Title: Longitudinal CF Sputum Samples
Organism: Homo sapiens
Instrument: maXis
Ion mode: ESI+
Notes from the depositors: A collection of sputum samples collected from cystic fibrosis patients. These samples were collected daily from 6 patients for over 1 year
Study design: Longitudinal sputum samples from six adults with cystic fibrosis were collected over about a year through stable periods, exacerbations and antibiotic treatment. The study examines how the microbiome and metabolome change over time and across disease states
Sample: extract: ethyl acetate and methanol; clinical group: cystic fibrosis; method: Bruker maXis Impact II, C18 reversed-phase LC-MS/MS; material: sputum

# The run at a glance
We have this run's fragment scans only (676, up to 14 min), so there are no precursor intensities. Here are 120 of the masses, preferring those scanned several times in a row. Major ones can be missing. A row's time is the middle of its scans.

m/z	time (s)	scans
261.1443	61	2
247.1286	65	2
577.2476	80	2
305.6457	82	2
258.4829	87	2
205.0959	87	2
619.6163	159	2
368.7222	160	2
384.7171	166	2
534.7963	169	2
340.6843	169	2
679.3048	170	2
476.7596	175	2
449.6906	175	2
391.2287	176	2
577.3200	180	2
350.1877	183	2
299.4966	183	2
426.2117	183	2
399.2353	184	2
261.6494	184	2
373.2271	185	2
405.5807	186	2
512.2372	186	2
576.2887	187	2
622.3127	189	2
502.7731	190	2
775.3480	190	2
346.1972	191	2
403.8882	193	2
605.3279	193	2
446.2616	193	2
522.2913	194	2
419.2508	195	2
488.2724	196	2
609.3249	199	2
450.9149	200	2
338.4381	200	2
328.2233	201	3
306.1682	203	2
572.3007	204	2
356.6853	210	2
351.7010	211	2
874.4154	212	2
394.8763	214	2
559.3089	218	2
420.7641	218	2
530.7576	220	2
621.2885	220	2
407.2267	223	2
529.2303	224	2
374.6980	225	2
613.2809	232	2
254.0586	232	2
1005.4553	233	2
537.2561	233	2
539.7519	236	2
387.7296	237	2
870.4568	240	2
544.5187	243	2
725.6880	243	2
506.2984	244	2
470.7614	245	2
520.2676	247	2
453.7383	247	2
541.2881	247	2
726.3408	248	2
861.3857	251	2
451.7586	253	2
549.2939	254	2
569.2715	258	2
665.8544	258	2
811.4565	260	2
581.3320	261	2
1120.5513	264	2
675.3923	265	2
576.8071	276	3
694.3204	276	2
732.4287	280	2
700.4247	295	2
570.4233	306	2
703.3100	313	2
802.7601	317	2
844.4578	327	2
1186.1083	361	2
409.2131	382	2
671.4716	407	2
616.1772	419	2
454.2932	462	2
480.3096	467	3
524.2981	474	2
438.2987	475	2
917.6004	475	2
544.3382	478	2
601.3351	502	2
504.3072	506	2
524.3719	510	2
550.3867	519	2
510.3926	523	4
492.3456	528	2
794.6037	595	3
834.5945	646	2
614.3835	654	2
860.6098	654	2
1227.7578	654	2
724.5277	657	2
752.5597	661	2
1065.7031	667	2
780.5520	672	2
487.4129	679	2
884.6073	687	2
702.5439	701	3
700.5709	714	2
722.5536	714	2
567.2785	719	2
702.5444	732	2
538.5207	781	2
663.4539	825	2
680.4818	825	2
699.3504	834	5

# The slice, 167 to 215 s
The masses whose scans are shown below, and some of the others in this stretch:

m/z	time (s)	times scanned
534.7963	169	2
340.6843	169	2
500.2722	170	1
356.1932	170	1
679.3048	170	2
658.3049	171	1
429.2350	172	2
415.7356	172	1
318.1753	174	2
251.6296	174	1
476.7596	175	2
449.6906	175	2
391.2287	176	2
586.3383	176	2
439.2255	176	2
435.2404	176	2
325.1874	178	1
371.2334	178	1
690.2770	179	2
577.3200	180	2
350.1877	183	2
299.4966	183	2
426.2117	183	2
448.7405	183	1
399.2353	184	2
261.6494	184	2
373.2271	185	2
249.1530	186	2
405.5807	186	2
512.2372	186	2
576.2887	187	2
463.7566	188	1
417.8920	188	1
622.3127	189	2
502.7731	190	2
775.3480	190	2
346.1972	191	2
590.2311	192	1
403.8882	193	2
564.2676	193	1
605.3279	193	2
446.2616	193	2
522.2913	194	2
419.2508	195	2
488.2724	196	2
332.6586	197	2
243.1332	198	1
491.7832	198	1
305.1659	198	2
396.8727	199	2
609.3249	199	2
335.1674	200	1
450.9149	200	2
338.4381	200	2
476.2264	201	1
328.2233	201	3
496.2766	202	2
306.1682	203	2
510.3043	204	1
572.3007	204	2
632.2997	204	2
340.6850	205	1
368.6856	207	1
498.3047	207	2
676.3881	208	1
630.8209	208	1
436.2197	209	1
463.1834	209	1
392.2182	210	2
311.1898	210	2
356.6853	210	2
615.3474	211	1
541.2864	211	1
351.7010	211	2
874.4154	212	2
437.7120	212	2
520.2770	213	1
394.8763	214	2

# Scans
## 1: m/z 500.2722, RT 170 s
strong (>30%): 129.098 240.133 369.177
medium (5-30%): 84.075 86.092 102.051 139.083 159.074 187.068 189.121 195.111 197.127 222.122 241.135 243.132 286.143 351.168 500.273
The ion is C22H38N5O8+. Estimated probability 0.96. Class: Polypeptides. A better scan would help confirm this.
Annotated peaks: m/z 500.273 C22H38N5O8+ (precursor); m/z 369.177 C16H25N4O6+; m/z 243.132 C9H17N5O3+•; m/z 240.133 C11H18N3O3+; m/z 222.122 C11H16N3O2+; m/z 197.127 C10H17N2O2+; m/z 195.111 C10H15N2O2+

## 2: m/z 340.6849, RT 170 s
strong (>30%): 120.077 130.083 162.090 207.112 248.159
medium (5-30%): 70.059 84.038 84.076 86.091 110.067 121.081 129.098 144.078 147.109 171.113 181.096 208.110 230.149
No confident formula. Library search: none.

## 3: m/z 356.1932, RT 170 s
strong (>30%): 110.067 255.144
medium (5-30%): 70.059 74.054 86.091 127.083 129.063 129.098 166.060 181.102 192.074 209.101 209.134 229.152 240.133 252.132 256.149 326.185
No confident formula. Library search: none.

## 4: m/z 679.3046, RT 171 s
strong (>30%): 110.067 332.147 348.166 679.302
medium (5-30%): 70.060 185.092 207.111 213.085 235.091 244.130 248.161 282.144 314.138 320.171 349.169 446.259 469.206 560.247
Tentative composition C29H43N8O11+. Estimated probability 0.65.
Annotated peaks: m/z 679.302 C29H43N8O11+ (precursor); m/z 348.166 C16H22N5O4+; m/z 282.144 C13H20N3O4+; m/z 248.161 C11H18N7+; m/z 244.130 C11H14N7+; m/z 235.091 C8H15N2O6+; m/z 213.085 C7H11N5O3+•; m/z 207.111 C9H13N5O+•; m/z 185.092 C8H13N2O3+
Possible structures for C29H42N8O11 [M+H]+ (probability): 11% CC(C)C(NC(=O)C1CCC(=O)N1)C(=O)NC(Cc1cnc[nH]1)C(=O)N1CCCC1C(=O)NC(CC(=O)O)C(=O)NC(C(=O)O)C(C)O (in silico); 89% other

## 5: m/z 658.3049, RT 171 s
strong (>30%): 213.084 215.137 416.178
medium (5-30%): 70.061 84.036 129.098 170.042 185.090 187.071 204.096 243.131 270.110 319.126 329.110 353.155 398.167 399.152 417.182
[M+H]+ of C27H43N7O12; a weak lead is CC(C)CC(NC(=O)C(N)CCC(=O)O)C(=O)N1CCCC1C(=O)NC(CC(=O)O)C(=O)NCC(=O)NC(CCC(N)=O)C(=O)O or something close to it. Estimated probability 0.51. Class: Polypeptides.
Annotated peaks: m/z 399.152 C18H25NO9+•; m/z 398.167 C16H24N5O7+; m/z 270.110 C14H14N4O2+•; m/z 185.090 C6H11N5O2+•
Possible structures for C27H43N7O12 [M+H]+ (probability): 13% CC(C)CC(NC(=O)C(N)CCC(=O)O)C(=O)N1CCCC1C(=O)NC(CC(=O)O)C(=O)NCC(=O)NC(CCC(N)=O)C(=O)O; 6% CCC(C)C(NC(=O)C(N)CCC(=O)O)C(=O)N1CCCC1C(=O)NC(CC(=O)O)C(=O)NCC(=O)NC(CCC(N)=O)C(=O)O (in silico); 81% other

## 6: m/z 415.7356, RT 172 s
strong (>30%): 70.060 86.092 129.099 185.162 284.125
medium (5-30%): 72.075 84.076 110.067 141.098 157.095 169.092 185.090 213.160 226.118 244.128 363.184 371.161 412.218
No confident formula. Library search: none.

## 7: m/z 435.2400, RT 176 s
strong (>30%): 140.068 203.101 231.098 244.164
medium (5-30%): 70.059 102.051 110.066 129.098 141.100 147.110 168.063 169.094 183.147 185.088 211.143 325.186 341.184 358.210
Reads as magnesium adduct ion (MgC15H38N3O8Na+). Estimated probability 0.59.

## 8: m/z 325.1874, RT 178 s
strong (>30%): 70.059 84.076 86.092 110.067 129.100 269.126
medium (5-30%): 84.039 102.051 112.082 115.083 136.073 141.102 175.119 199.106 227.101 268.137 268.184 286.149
Fragments with one fitting formula: 141.102 C7H13N2O+. No confident formula. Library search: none.

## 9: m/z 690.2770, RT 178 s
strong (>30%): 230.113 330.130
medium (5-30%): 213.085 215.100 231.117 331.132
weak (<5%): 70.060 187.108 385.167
Ion C27H44N7O12S+, likely [M+H]+ of C27H43N7O12S; structure open. Estimated probability 0.78. Class: Carboxylic acids and derivatives.
Annotated peaks: m/z 230.113 C9H16N3O4+; m/z 215.100 C7H13N5O3+•
Possible structures for C27H43N7O12S [M+H]+ (probability): 11% CSCCC(NC(=O)C(CC(=O)O)NC(=O)C(NC(=O)C(N)CC(=O)O)C(C)C)C(=O)N1CCCC1C(=O)NC(CC(N)=O)C(=O)O (in silico); 89% other

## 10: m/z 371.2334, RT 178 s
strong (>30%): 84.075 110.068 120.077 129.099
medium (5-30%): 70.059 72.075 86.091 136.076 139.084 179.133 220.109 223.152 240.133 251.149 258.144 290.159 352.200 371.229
Fragments with one fitting formula: 136.076 C8H10NO+. No confident formula. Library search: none.

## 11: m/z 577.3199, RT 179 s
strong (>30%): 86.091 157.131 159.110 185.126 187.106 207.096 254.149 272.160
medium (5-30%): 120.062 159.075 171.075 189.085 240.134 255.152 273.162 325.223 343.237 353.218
Ion C24H45N6O10+, likely [M+H]+ of C24H44N6O10; structure open. Estimated probability 0.89. Class: Polypeptides.
Annotated peaks: m/z 353.218 C17H29N4O4+; m/z 343.237 C21H31N2O2+; m/z 325.223 C16H29N4O3+; m/z 272.160 C12H22N3O4+; m/z 254.149 C12H20N3O3+; m/z 240.134 C11H18N3O3+; m/z 187.106 C8H15N2O3+; m/z 171.075 C7H11N2O3+

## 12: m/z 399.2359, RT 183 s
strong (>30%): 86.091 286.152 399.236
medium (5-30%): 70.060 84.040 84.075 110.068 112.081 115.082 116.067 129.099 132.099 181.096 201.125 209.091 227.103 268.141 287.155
Ion C17H31N6O5+, likely [M+H]+ of C17H30N6O5; structure open. A better scan would help confirm this. Estimated probability 0.72.
Annotated peaks: m/z 399.236 C17H31N6O5+ (precursor); m/z 286.152 C13H22N2O5+•; m/z 268.141 C11H18N5O3+; m/z 227.103 C10H15N2O4+; m/z 209.091 C10H13N2O3+

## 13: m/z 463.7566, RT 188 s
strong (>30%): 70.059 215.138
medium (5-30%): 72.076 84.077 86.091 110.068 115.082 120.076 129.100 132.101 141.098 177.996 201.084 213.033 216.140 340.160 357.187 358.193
No confident formula. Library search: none.

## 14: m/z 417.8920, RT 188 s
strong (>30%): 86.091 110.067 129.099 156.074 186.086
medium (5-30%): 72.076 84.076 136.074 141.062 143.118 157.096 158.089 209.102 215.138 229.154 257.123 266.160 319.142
Fragments with one fitting formula: 143.118 C7H15N2O+. No confident formula. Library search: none.

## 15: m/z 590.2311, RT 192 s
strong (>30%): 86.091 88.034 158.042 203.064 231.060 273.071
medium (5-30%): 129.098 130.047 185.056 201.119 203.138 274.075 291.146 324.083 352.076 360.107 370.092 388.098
Ion C23H36N5O13+, likely [M+H]+ of C23H35N5O13; structure open. Estimated probability 0.91. Class: Carboxylic acids and derivatives. A better scan would help confirm this.
Annotated peaks: m/z 388.098 C14H18N3O10+; m/z 352.076 C14H14N3O8+; m/z 273.071 C10H13N2O7+; m/z 231.060 C8H11N2O6+; m/z 203.138 C9H19N2O3+; m/z 203.064 C5H9N5O4+•; m/z 185.056 C7H9N2O4+
Possible structures for C23H35N5O13 [M+H]+ (probability): 17% CCC(C)C(NC(=O)C(CC(=O)O)NC(=O)C(CC(=O)O)NC(=O)C(CC(=O)O)NC(C)=O)C(=O)NC(C)C(=O)O (in silico); 83% other

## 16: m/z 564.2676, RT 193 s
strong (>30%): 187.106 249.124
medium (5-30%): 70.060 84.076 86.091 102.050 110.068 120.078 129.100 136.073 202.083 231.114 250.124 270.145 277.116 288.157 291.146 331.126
Ion C26H38N5O9+, likely [M+H]+ of C26H37N5O9; structure open. Estimated probability 0.92. Class: Polypeptides. A better scan would help confirm this.
Annotated peaks: m/z 270.145 C12H20N3O4+; m/z 249.124 C13H17N2O3+
Possible structures for C26H37N5O9 [M+H]+ (probability): 18% CC(NC(=O)C1CCCN1C(=O)C(NC(=O)C(Cc1ccccc1)NC(=O)C(N)CCC(=O)O)C(C)O)C(=O)O (in silico); 82% other

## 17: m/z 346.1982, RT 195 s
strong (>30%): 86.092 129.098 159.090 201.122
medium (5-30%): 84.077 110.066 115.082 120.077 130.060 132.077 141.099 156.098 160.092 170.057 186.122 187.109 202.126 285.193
The ion is C15H28N3O6+.

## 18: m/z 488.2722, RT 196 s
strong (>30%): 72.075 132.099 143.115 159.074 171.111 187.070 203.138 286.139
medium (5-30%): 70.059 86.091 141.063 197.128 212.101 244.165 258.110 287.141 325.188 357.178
Tentative composition C21H38N5O8+. Estimated probability 0.65.
Annotated peaks: m/z 286.139 C12H20N3O5+; m/z 244.165 C11H22N3O3+; m/z 203.138 C9H19N2O3+; m/z 197.128 C10H17N2O2+; m/z 187.070 C7H11N2O4+

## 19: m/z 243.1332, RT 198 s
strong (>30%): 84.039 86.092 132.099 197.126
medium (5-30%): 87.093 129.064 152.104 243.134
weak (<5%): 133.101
Tentative composition C11H19N2O4+. A better scan would help confirm this. Much of the strong signal is not assigned to this ion.

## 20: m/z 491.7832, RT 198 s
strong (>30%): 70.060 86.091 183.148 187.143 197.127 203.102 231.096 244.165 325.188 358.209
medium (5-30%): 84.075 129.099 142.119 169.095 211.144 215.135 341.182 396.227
No confident formula. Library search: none.

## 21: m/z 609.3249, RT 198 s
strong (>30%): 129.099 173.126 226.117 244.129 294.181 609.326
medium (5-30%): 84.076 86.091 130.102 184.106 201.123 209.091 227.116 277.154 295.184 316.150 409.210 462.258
Ion C28H45N6O9+, likely [M+H]+ of C28H44N6O9; structure open. Estimated probability 0.98.
Annotated peaks: m/z 609.326 C28H45N6O9+ (precursor); m/z 462.258 C24H36N3O6+; m/z 316.150 C13H22N3O6+; m/z 294.181 C15H24N3O3+; m/z 277.154 C15H21N2O3+; m/z 244.129 C10H18N3O4+; m/z 209.091 C10H13N2O3+; m/z 201.123 C9H17N2O3+
Possible structures for C28H44N6O9 [M+H]+ (probability): 7% CC(C)CC(NC(=O)C(N)CO)C(=O)NC(CC(=O)O)C(=O)NC(CCCCN)C(=O)NC(Cc1ccccc1)C(=O)O (in silico); 6% CCC(C)C(NC(=O)C(N)CO)C(=O)NC(CC(=O)O)C(=O)NC(CCCCN)C(=O)NC(Cc1ccccc1)C(=O)O (in silico); 87% other

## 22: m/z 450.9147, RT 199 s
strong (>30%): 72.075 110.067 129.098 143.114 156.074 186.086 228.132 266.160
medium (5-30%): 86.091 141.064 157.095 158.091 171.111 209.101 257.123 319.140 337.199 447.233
No confident formula. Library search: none.

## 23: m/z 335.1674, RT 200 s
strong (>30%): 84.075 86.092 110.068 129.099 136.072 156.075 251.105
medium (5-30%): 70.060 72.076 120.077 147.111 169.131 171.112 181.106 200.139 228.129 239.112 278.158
No confident formula. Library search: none.

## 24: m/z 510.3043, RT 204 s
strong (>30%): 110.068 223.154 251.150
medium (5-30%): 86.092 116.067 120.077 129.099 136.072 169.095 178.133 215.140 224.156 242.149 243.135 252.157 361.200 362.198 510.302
Ion C23H40N7O6+, likely [M+H]+ of C23H39N7O6; structure open. Estimated probability 0.73.
Annotated peaks: m/z 510.302 C23H40N7O6+ (precursor); m/z 362.198 C21H24N5O+; m/z 252.157 C10H18N7O+; m/z 251.150 C12H19N4O2+; m/z 243.135 C12H15N6+; m/z 242.149 C11H20N3O3+; m/z 178.133 C10H16N3+; m/z 136.072 C3H10N3O3+

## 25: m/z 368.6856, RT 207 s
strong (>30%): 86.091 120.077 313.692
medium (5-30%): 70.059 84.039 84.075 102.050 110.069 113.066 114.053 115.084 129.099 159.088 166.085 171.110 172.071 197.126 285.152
No confident formula. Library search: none.

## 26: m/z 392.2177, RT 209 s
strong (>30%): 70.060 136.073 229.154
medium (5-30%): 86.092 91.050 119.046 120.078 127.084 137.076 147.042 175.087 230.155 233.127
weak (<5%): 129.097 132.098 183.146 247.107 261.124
[M+H]+ of C20H29N3O5; a weak lead is Tyr-Pro-Ile, CCC(C)C(NC(=O)C1CCCN1C(=O)C(N)Cc1ccc(O)cc1)C(=O)O or something close to it. Estimated probability 0.52.
Annotated peaks: m/z 233.127 C13H17N2O2+; m/z 229.154 C11H21N2O3+; m/z 175.087 C10H11N2O+; m/z 119.046 C3H7N2O3+; m/z 91.050 C2H7N2O2+
Possible structures for C20H29N3O5 [M+H]+ (probability): 11% Tyr-Pro-Ile, CCC(C)C(NC(=O)C1CCCN1C(=O)C(N)Cc1ccc(O)cc1)C(=O)O; 9% Tyr-Pro-Leu, CC(C)CC(NC(=O)C1CCCN1C(=O)C(N)Cc1ccc(O)cc1)C(=O)O; 80% other

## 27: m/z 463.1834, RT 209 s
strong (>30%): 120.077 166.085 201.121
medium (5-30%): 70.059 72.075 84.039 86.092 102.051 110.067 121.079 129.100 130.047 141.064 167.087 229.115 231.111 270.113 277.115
Tentative composition C21H27N4O8+.

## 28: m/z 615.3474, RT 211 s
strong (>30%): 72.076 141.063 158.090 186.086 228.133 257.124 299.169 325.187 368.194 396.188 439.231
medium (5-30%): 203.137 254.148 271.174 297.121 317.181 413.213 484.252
No confident formula. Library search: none.

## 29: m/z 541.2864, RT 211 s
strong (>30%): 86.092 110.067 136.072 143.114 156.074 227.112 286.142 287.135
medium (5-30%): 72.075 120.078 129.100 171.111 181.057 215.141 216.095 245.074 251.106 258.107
No confident formula. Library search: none.

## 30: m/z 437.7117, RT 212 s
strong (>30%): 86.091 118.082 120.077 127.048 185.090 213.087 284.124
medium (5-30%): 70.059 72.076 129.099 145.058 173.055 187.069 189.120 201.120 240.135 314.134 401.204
Fragments with one fitting formula: 173.055 C6H9N2O4+. No confident formula. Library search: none.

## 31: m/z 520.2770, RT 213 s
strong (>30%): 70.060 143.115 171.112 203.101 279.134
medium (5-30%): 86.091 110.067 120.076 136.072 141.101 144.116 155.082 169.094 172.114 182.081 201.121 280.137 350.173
Ion C25H38N5O7+, likely [M+H]+ of C25H37N5O7; structure open. Estimated probability 0.72.
Annotated peaks: m/z 350.173 C22H24NO3+; m/z 279.134 C14H19N2O4+; m/z 203.101 C8H15N2O4+; m/z 182.081 C9H12NO3+; m/z 171.112 C8H15N2O2+; m/z 155.082 C7H11N2O2+; m/z 136.072 C3H10N3O3+

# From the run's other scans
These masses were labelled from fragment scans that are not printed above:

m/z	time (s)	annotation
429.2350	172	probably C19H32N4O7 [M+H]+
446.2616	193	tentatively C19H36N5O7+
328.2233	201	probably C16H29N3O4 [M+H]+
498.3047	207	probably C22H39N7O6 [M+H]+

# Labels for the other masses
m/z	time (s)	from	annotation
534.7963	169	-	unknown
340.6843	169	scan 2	unknown
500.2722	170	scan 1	probably C22H38N5O8+
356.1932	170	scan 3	unknown
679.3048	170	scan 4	tentatively C29H43N8O11+
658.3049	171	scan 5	tentatively CC(C)CC(NC(=O)C(N)CCC(=O)O)C(=O)N1CCCC1C(=O)NC(CC(=O)O)C(=O)NCC(=O)NC(CCC(N)=O)C(=O)O or an isomer, C27H43N7O12 [M+H]+
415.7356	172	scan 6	unknown
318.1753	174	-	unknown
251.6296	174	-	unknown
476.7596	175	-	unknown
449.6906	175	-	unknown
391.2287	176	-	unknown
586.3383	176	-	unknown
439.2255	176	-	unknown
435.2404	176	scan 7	probably a magnesium adduct ion
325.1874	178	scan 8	unknown
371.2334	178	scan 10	unknown
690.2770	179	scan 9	probably C27H43N7O12S [M+H]+
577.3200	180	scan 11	probably C24H44N6O10 [M+H]+
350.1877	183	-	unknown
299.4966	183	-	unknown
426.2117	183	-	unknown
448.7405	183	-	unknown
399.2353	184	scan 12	probably C17H30N6O5 [M+H]+
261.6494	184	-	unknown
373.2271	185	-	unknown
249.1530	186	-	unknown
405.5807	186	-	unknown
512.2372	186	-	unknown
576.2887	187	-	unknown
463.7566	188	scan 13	unknown
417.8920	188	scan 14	unknown
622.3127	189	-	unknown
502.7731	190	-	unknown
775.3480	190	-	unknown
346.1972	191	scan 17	probably C15H28N3O6+
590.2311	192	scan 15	probably C23H35N5O13 [M+H]+
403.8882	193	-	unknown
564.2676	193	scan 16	probably C26H37N5O9 [M+H]+
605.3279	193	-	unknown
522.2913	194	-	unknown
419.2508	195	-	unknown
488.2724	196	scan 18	tentatively C21H38N5O8+
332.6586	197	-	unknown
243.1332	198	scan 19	tentatively C11H19N2O4+ (the spectrum may be mixed)
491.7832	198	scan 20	unknown
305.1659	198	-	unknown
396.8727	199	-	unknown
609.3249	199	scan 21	probably C28H44N6O9 [M+H]+
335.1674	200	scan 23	unknown
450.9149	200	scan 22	unknown
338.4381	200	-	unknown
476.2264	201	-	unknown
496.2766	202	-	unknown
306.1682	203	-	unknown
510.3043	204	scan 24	probably C23H39N7O6 [M+H]+
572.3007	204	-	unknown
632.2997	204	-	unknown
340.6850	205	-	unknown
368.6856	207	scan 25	unknown
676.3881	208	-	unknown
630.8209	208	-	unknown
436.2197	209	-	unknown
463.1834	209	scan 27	tentatively C21H27N4O8+
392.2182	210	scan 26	tentatively Tyr-Pro-Ile or an isomer, C20H29N3O5 [M+H]+
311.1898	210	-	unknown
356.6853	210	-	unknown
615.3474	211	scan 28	unknown
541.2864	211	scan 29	unknown
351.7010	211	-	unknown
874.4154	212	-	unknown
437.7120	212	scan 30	unknown
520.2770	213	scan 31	probably C25H37N5O7 [M+H]+
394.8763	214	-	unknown